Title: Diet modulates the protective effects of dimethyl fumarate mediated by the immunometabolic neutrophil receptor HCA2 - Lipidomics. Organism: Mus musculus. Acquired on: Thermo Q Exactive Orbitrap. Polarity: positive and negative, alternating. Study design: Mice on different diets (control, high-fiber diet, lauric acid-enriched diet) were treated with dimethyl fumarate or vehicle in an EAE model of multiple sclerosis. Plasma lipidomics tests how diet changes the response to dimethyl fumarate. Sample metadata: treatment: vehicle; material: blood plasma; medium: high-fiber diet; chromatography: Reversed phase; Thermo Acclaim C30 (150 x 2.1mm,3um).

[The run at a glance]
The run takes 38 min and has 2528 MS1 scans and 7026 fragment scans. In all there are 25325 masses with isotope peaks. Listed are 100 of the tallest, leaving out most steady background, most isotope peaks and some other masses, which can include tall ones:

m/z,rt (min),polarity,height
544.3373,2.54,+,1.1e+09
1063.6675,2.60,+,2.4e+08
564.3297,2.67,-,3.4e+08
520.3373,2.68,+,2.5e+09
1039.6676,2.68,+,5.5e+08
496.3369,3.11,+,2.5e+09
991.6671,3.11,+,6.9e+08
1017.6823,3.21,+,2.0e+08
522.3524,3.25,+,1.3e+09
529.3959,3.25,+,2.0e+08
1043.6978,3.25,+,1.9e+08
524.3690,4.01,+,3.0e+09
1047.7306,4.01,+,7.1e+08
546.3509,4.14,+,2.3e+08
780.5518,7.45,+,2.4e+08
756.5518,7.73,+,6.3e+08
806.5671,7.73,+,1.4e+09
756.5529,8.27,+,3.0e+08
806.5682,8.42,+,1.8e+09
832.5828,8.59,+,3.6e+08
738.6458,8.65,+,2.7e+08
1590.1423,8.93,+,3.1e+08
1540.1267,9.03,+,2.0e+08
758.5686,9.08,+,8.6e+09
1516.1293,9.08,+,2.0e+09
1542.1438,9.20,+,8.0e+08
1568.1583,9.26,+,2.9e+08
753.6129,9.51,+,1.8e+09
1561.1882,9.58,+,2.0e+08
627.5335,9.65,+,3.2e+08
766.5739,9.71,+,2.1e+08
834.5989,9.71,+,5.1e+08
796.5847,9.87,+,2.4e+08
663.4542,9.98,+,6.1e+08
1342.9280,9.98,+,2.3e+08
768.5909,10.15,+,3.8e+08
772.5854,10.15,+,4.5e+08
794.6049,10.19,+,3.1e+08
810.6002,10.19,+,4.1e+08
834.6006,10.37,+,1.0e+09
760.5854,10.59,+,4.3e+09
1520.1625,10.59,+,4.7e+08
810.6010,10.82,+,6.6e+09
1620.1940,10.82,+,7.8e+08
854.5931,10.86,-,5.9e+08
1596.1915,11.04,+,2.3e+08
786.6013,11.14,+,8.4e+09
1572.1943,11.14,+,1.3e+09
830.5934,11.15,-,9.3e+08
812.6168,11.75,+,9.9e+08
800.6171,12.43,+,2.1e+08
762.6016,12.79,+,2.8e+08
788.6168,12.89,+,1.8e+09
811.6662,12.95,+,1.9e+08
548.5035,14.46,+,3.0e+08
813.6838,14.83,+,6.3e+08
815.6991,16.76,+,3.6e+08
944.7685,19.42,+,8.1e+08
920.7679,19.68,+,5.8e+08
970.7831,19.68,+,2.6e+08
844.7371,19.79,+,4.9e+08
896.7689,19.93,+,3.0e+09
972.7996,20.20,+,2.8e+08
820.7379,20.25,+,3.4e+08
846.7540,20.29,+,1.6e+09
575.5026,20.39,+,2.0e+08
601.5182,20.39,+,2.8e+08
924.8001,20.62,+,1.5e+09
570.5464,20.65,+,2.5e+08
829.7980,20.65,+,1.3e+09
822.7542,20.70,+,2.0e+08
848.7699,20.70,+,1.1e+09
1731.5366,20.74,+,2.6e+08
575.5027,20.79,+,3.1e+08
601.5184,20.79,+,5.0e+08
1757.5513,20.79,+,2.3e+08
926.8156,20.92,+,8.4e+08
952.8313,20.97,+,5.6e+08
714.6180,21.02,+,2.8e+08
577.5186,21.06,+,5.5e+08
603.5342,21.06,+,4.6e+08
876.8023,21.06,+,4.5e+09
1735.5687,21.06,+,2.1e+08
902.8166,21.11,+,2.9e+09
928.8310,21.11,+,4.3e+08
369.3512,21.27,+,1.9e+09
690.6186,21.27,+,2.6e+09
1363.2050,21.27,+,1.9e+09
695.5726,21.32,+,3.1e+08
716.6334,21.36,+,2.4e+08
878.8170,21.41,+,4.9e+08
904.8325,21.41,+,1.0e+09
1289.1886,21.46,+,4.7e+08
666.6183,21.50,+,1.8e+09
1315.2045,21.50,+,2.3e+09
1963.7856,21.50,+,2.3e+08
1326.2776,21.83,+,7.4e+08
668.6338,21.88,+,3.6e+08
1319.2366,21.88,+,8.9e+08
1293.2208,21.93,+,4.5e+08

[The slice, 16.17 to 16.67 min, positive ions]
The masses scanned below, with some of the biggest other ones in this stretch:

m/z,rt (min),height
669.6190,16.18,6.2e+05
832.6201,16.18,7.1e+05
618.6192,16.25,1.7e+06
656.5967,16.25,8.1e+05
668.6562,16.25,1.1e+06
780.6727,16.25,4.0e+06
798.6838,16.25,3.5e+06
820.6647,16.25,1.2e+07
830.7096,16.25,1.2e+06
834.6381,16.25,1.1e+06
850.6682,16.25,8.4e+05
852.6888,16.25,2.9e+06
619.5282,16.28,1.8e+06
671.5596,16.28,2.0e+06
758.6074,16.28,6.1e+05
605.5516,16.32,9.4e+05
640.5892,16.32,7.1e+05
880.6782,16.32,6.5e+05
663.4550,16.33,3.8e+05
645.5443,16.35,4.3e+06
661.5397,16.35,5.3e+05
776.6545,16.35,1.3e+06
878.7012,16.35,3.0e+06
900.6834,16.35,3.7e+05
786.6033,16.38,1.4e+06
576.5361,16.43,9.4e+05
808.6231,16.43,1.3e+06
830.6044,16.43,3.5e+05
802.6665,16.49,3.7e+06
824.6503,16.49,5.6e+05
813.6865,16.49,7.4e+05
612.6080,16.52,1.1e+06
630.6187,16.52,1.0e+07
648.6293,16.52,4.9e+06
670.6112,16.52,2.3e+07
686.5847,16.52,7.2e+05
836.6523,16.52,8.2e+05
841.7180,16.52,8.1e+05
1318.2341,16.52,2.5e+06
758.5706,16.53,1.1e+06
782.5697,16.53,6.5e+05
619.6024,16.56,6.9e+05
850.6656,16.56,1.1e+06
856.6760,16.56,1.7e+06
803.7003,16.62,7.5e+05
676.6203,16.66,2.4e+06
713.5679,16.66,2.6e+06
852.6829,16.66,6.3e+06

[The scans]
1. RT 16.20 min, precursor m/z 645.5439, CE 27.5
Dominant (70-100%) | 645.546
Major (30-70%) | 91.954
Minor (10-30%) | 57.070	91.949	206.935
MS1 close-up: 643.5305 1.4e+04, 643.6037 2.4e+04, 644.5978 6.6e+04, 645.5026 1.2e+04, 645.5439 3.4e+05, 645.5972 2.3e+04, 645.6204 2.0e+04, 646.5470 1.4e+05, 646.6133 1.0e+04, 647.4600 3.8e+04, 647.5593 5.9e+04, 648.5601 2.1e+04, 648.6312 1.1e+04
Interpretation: Likely inorganic or metal-containing ion. Estimated probability 0.65.

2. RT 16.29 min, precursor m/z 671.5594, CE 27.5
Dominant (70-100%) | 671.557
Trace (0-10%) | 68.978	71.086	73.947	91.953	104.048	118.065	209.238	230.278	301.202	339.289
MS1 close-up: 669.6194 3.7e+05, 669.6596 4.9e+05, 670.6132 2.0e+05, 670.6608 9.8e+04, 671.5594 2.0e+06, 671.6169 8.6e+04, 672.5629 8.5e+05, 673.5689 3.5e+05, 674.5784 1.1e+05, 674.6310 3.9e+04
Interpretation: Best ion formula, uncertain: C41H76NaO5+. Another ion of the same compound would help confirm this.

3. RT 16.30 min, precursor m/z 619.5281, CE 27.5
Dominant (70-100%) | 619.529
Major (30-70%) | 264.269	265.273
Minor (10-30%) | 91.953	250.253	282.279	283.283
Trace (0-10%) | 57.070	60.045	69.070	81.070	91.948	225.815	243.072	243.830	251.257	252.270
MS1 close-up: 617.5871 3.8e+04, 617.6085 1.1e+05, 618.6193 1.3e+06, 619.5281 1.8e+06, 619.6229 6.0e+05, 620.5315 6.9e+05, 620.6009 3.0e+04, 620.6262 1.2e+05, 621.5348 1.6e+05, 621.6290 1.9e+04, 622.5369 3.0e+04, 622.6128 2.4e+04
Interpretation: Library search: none. No formula scored well. Fragments with one fitting formula: 81.070 C6H9+, 69.070 C5H9+, 60.045 C2H6NO+, 57.070 C4H9+.

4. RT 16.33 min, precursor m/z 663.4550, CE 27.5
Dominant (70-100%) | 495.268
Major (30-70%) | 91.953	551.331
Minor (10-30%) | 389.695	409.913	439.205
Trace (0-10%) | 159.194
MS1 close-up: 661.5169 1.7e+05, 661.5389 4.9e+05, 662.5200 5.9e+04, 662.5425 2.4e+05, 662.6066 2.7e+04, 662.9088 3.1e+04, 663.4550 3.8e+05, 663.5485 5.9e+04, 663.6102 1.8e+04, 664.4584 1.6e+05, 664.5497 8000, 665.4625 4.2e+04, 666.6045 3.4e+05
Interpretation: Assigned ions: 551.331 C34H48O4P+, 495.268 C30H40O4P+, 439.205 C26H32O4P+. Likely Tris(2,4-di-tert-butylphenyl)phosphate, CC(C)(C)c1ccc(OP(=O)(Oc2ccc(C(C)(C)C)cc2C(C)(C)C)Oc2ccc(C(C)(C)C)cc2C(C)(C)C)c(C(C)(C)C)c1 or a close isomer (C42H63O4P, [M+H]+). Estimated probability 0.86.
Possible structures for C42H63O4P [M+H]+ (probability): Tris(2,4-di-tert-butylphenyl)phosphate, CC(C)(C)c1ccc(OP(=O)(Oc2ccc(C(C)(C)C)cc2C(C)(C)C)Oc2ccc(C(C)(C)C)cc2C(C)(C)C)c(C(C)(C)C)c1: 38%; tris(3,5-ditert-butylphenyl) phosphate, CC(C)(C)c1cc(OP(=O)(Oc2cc(C(C)(C)C)cc(C(C)(C)C)c2)Oc2cc(C(C)(C)C)cc(C(C)(C)C)c2)cc(C(C)(C)C)c1: 4%; other: 58%

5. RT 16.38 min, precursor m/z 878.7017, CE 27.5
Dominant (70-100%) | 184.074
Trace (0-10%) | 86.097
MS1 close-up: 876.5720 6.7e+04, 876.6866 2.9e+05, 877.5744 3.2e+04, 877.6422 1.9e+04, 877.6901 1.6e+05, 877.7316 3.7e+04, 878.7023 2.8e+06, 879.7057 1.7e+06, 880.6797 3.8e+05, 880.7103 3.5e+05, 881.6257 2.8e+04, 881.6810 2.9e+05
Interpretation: ether phosphatidylcholine; PC O-44:5; C52H96NO7P; [M+H]+.

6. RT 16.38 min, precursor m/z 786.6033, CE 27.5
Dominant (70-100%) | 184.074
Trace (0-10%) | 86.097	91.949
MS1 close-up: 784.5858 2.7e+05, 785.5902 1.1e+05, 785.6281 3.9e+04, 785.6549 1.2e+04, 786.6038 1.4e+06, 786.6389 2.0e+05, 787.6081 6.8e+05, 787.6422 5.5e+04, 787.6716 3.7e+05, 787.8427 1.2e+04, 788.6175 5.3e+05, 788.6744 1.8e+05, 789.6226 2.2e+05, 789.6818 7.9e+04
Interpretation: [M+H]+ of PC 36:2, C44H84NO8P (rule-based lipid annotation).

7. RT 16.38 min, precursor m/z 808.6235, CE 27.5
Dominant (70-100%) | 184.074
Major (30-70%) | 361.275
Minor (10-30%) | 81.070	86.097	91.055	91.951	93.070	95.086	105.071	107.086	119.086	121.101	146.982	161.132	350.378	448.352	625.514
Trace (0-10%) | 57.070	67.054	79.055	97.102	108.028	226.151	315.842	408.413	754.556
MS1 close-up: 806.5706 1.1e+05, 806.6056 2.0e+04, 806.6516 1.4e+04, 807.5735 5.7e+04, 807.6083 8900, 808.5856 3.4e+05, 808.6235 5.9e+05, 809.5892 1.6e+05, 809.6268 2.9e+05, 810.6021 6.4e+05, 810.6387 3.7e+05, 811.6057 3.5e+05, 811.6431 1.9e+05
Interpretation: Best ion formula, uncertain: C47H87NO7P+. Estimated probability 0.61.

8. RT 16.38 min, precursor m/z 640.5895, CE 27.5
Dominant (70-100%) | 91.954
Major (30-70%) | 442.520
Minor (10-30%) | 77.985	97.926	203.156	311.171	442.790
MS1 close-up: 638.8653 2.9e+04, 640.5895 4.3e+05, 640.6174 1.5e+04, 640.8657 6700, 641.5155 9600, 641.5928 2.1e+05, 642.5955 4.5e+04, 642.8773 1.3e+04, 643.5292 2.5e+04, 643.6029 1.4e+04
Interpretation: Likely inorganic or metal-containing ion. Estimated probability 0.65.

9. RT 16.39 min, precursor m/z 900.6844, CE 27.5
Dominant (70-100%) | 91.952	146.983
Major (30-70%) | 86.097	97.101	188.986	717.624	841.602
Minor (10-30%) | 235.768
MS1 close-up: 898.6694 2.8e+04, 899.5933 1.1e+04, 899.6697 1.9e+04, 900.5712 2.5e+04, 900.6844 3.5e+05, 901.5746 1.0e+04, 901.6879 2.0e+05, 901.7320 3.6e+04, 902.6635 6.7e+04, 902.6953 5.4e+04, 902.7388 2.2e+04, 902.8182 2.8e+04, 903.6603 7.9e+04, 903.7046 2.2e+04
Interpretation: Elutes with scan 5, and the two masses fit one molecule, C52H96NO7P, as [M+H]+ there and [M+Na]+ here. Probably PC O-44:5, C52H96NO7P, as [M+Na]+. Another ion of the same compound would help confirm this. Estimated probability 0.75.

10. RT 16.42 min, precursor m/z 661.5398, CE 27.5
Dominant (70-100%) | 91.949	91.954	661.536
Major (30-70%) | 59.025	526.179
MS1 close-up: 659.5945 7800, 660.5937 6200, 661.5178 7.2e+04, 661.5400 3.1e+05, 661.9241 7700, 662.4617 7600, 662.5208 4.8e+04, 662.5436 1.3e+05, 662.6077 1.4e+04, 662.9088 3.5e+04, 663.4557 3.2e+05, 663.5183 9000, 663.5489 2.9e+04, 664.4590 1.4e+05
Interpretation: Ion formula C39H74NaO6+; adduct and structure open. This scan alone may not settle the call. Much of the strong signal is not assigned to this ion.

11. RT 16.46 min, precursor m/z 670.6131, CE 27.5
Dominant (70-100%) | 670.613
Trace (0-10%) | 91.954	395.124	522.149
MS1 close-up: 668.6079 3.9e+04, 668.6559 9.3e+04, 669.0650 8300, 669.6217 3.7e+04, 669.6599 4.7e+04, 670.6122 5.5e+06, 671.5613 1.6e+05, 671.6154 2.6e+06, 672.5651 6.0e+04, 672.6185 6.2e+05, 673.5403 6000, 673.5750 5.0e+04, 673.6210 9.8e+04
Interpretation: Ion formula C42H81NNaO3+; adduct and structure open. Another ion of the same compound would help confirm this.

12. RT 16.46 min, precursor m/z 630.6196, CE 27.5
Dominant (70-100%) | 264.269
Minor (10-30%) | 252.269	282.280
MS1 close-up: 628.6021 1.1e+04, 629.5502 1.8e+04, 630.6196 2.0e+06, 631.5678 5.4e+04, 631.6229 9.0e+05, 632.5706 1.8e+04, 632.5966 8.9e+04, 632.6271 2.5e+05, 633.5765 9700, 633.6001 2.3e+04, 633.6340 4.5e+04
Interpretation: The fragments point to ceramide: Cer 18:1;O2/24:1, C42H81NO3, [M+H-H2O]+.

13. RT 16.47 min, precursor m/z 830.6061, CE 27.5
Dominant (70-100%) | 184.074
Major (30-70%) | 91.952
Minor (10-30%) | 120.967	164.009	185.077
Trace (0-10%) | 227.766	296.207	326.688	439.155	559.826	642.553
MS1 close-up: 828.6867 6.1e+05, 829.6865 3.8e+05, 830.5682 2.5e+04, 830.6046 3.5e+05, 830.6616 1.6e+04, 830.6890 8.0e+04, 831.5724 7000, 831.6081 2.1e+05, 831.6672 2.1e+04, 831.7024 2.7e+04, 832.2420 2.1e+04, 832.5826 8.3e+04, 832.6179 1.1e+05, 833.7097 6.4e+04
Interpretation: Best ion formula, uncertain: C47H86NNaO7P+. Estimated probability 0.84. Class: Glycerophospholipids. Another ion of the same compound would help confirm this.

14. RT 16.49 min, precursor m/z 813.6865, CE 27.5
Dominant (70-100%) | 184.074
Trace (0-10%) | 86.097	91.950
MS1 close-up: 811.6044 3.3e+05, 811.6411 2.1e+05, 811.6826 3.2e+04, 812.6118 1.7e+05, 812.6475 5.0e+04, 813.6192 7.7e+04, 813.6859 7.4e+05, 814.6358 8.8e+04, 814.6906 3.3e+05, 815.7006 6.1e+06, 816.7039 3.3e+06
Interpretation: [M+H]+ of SM 42:2;O2, C47H93N2O6P (rule-based lipid annotation).

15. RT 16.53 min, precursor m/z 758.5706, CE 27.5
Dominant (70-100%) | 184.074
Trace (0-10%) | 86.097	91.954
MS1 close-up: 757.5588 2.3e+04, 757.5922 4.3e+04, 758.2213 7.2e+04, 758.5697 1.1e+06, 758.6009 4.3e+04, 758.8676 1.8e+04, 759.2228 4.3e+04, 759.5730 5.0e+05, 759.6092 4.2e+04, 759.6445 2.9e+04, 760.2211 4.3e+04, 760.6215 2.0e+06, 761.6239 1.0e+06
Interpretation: Fragments are those of a phosphatidylcholine. Mass fits PC 34:2, C42H80NO8P, as [M+H]+.

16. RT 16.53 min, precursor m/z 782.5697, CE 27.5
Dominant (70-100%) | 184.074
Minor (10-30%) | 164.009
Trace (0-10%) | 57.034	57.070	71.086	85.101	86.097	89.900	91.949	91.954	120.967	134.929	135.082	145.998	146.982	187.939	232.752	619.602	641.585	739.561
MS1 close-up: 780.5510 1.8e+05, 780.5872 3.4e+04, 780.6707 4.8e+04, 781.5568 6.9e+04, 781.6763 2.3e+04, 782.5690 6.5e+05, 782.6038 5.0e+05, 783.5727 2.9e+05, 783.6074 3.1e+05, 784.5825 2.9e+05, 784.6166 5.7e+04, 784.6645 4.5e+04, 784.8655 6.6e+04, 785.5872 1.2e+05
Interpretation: Tentatively the lipid PC 36:4 (C44H80NO8P, [M+H]+). Estimated probability 0.57.

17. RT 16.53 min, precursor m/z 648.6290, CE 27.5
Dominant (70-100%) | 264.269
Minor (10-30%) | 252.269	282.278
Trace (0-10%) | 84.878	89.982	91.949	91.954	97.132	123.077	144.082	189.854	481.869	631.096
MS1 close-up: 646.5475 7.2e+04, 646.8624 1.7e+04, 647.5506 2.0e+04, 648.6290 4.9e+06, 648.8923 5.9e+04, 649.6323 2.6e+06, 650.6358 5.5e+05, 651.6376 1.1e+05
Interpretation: Appears at about the same time as scan 11, and together they fit one molecule, C42H81NO3, as [M+Na]+ there and [M+H]+ here. Fragments are those of a ceramide. Mass fits Cer 18:1;O2/24:1, C42H81NO3, as [M+H]+.

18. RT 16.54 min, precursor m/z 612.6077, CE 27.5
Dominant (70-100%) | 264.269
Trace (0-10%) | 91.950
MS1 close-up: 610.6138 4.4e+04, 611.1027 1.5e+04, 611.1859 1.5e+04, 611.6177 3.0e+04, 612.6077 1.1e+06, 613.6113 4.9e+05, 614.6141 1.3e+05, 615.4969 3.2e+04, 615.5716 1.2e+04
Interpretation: Tentatively the lipid Cer 42:2;O2 (C42H81NO3, [M+H-2H2O]+). Another ion of the same compound would help confirm this. Estimated probability 0.56.

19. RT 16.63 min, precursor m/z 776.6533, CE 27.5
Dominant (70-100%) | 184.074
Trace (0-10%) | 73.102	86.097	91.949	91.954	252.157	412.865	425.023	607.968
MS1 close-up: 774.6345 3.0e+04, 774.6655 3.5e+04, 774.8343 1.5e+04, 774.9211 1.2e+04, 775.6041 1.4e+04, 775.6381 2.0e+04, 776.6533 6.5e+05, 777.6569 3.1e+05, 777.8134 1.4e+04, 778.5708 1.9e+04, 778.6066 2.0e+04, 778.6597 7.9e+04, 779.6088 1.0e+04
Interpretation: ether phosphatidylcholine; PC O-36:0; C44H90NO7P; [M+H]+.

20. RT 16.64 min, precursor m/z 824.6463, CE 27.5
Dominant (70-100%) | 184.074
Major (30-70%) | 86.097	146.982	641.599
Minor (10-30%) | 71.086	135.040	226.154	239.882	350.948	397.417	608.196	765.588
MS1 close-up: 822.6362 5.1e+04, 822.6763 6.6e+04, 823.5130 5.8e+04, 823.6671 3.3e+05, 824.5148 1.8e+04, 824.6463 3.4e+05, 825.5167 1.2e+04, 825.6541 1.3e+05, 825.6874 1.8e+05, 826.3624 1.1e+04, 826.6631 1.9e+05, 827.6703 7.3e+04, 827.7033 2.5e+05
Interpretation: Best ion formula, uncertain: C46H92NNaO7P+. Another ion of the same compound would help confirm this. Estimated probability 0.76.

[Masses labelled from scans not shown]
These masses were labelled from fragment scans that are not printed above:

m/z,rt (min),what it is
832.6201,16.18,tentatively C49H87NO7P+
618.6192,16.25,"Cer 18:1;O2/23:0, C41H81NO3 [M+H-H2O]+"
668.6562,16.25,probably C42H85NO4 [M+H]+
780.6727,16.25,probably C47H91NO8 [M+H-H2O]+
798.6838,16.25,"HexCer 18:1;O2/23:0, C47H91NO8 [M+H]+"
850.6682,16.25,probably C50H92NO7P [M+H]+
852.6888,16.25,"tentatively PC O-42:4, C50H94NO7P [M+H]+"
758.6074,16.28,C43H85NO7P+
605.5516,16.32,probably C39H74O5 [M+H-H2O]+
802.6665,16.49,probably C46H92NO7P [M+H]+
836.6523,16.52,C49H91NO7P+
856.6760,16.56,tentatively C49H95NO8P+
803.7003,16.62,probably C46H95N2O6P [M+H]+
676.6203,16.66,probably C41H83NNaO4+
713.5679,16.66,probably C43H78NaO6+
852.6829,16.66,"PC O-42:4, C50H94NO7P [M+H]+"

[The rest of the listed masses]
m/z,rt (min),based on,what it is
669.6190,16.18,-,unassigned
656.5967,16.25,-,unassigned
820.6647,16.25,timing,probably [M+Na]+ of the molecule that gives 798.6838 (HexCer 18:1;O2/23:0)
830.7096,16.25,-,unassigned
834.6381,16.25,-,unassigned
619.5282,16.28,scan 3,unassigned
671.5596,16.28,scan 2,tentatively C41H76NaO5+
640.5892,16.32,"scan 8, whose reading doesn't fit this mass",unassigned
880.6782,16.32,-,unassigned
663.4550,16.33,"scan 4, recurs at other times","likely Tris(2,4-di-tert-butylphenyl)phosphate or an isomer, C42H63O4P [M+H]+, usually a lab contaminant (perhaps background, or a peak's tail)"
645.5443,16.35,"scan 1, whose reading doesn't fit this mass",unassigned
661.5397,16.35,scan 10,probably C39H74NaO6+ (the spectrum may be mixed)
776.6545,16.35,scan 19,"PC O-36:0, C44H90NO7P [M+H]+"
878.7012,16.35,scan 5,"PC O-44:5, C52H96NO7P [M+H]+"
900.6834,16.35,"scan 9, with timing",probably [M+Na]+ of the molecule that gives 878.7012 (PC O-44:5)
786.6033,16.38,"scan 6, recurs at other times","PC 36:2, C44H84NO8P [M+H]+ (perhaps background, or a peak's tail)"
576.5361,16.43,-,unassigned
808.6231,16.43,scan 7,tentatively C47H87NO7P+
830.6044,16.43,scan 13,tentatively C47H86NNaO7P+
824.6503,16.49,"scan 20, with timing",probably [M+Na]+ of the molecule that gives 802.6665 (C46H92NO7P)
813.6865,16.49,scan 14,"SM 42:2;O2, C47H93N2O6P [M+H]+"
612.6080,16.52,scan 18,"tentatively Cer 42:2;O2, C42H81NO3 [M+H-2H2O]+"
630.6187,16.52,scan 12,"Cer 18:1;O2/24:1, C42H81NO3 [M+H-H2O]+"
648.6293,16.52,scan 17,"Cer 18:1;O2/24:1, C42H81NO3 [M+H]+"
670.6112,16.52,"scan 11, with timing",probably [M+Na]+ of the molecule that gives 648.6293 (Cer 18:1;O2/24:1)
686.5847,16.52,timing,probably [M+K]+ of the molecule that gives 648.6293 (Cer 18:1;O2/24:1)
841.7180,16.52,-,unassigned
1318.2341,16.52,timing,probably [2M+Na]+ of the molecule that gives 648.6293 (Cer 18:1;O2/24:1)
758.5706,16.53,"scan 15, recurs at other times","PC 34:2, C42H80NO8P [M+H]+ (perhaps background, or a peak's tail)"
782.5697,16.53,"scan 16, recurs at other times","tentatively PC 36:4, C44H80NO8P [M+H]+ (perhaps background, or a peak's tail)"
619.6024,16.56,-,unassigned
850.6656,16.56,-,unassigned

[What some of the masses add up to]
- At 16.25 min, 2 masses probably come from one molecule, HexCer 18:1;O2/23:0 (C47H91NO8): 798.6838 [M+H]+ and 820.6647 [M+Na]+.
- At 16.35 min, 2 masses probably come from one molecule, PC O-44:5 (C52H96NO7P): 878.7012 [M+H]+ and 900.6834 [M+Na]+.
- At 16.49 min, 2 masses probably come from one molecule, C46H92NO7P: 802.6665 [M+H]+ and 824.6503 [M+Na]+.
- At 16.52 min, 4 masses probably come from one molecule, Cer 18:1;O2/24:1 (C42H81NO3): 648.6293 [M+H]+, 670.6112 [M+Na]+, 686.5847 [M+K]+ and 1318.2341 [2M+Na]+.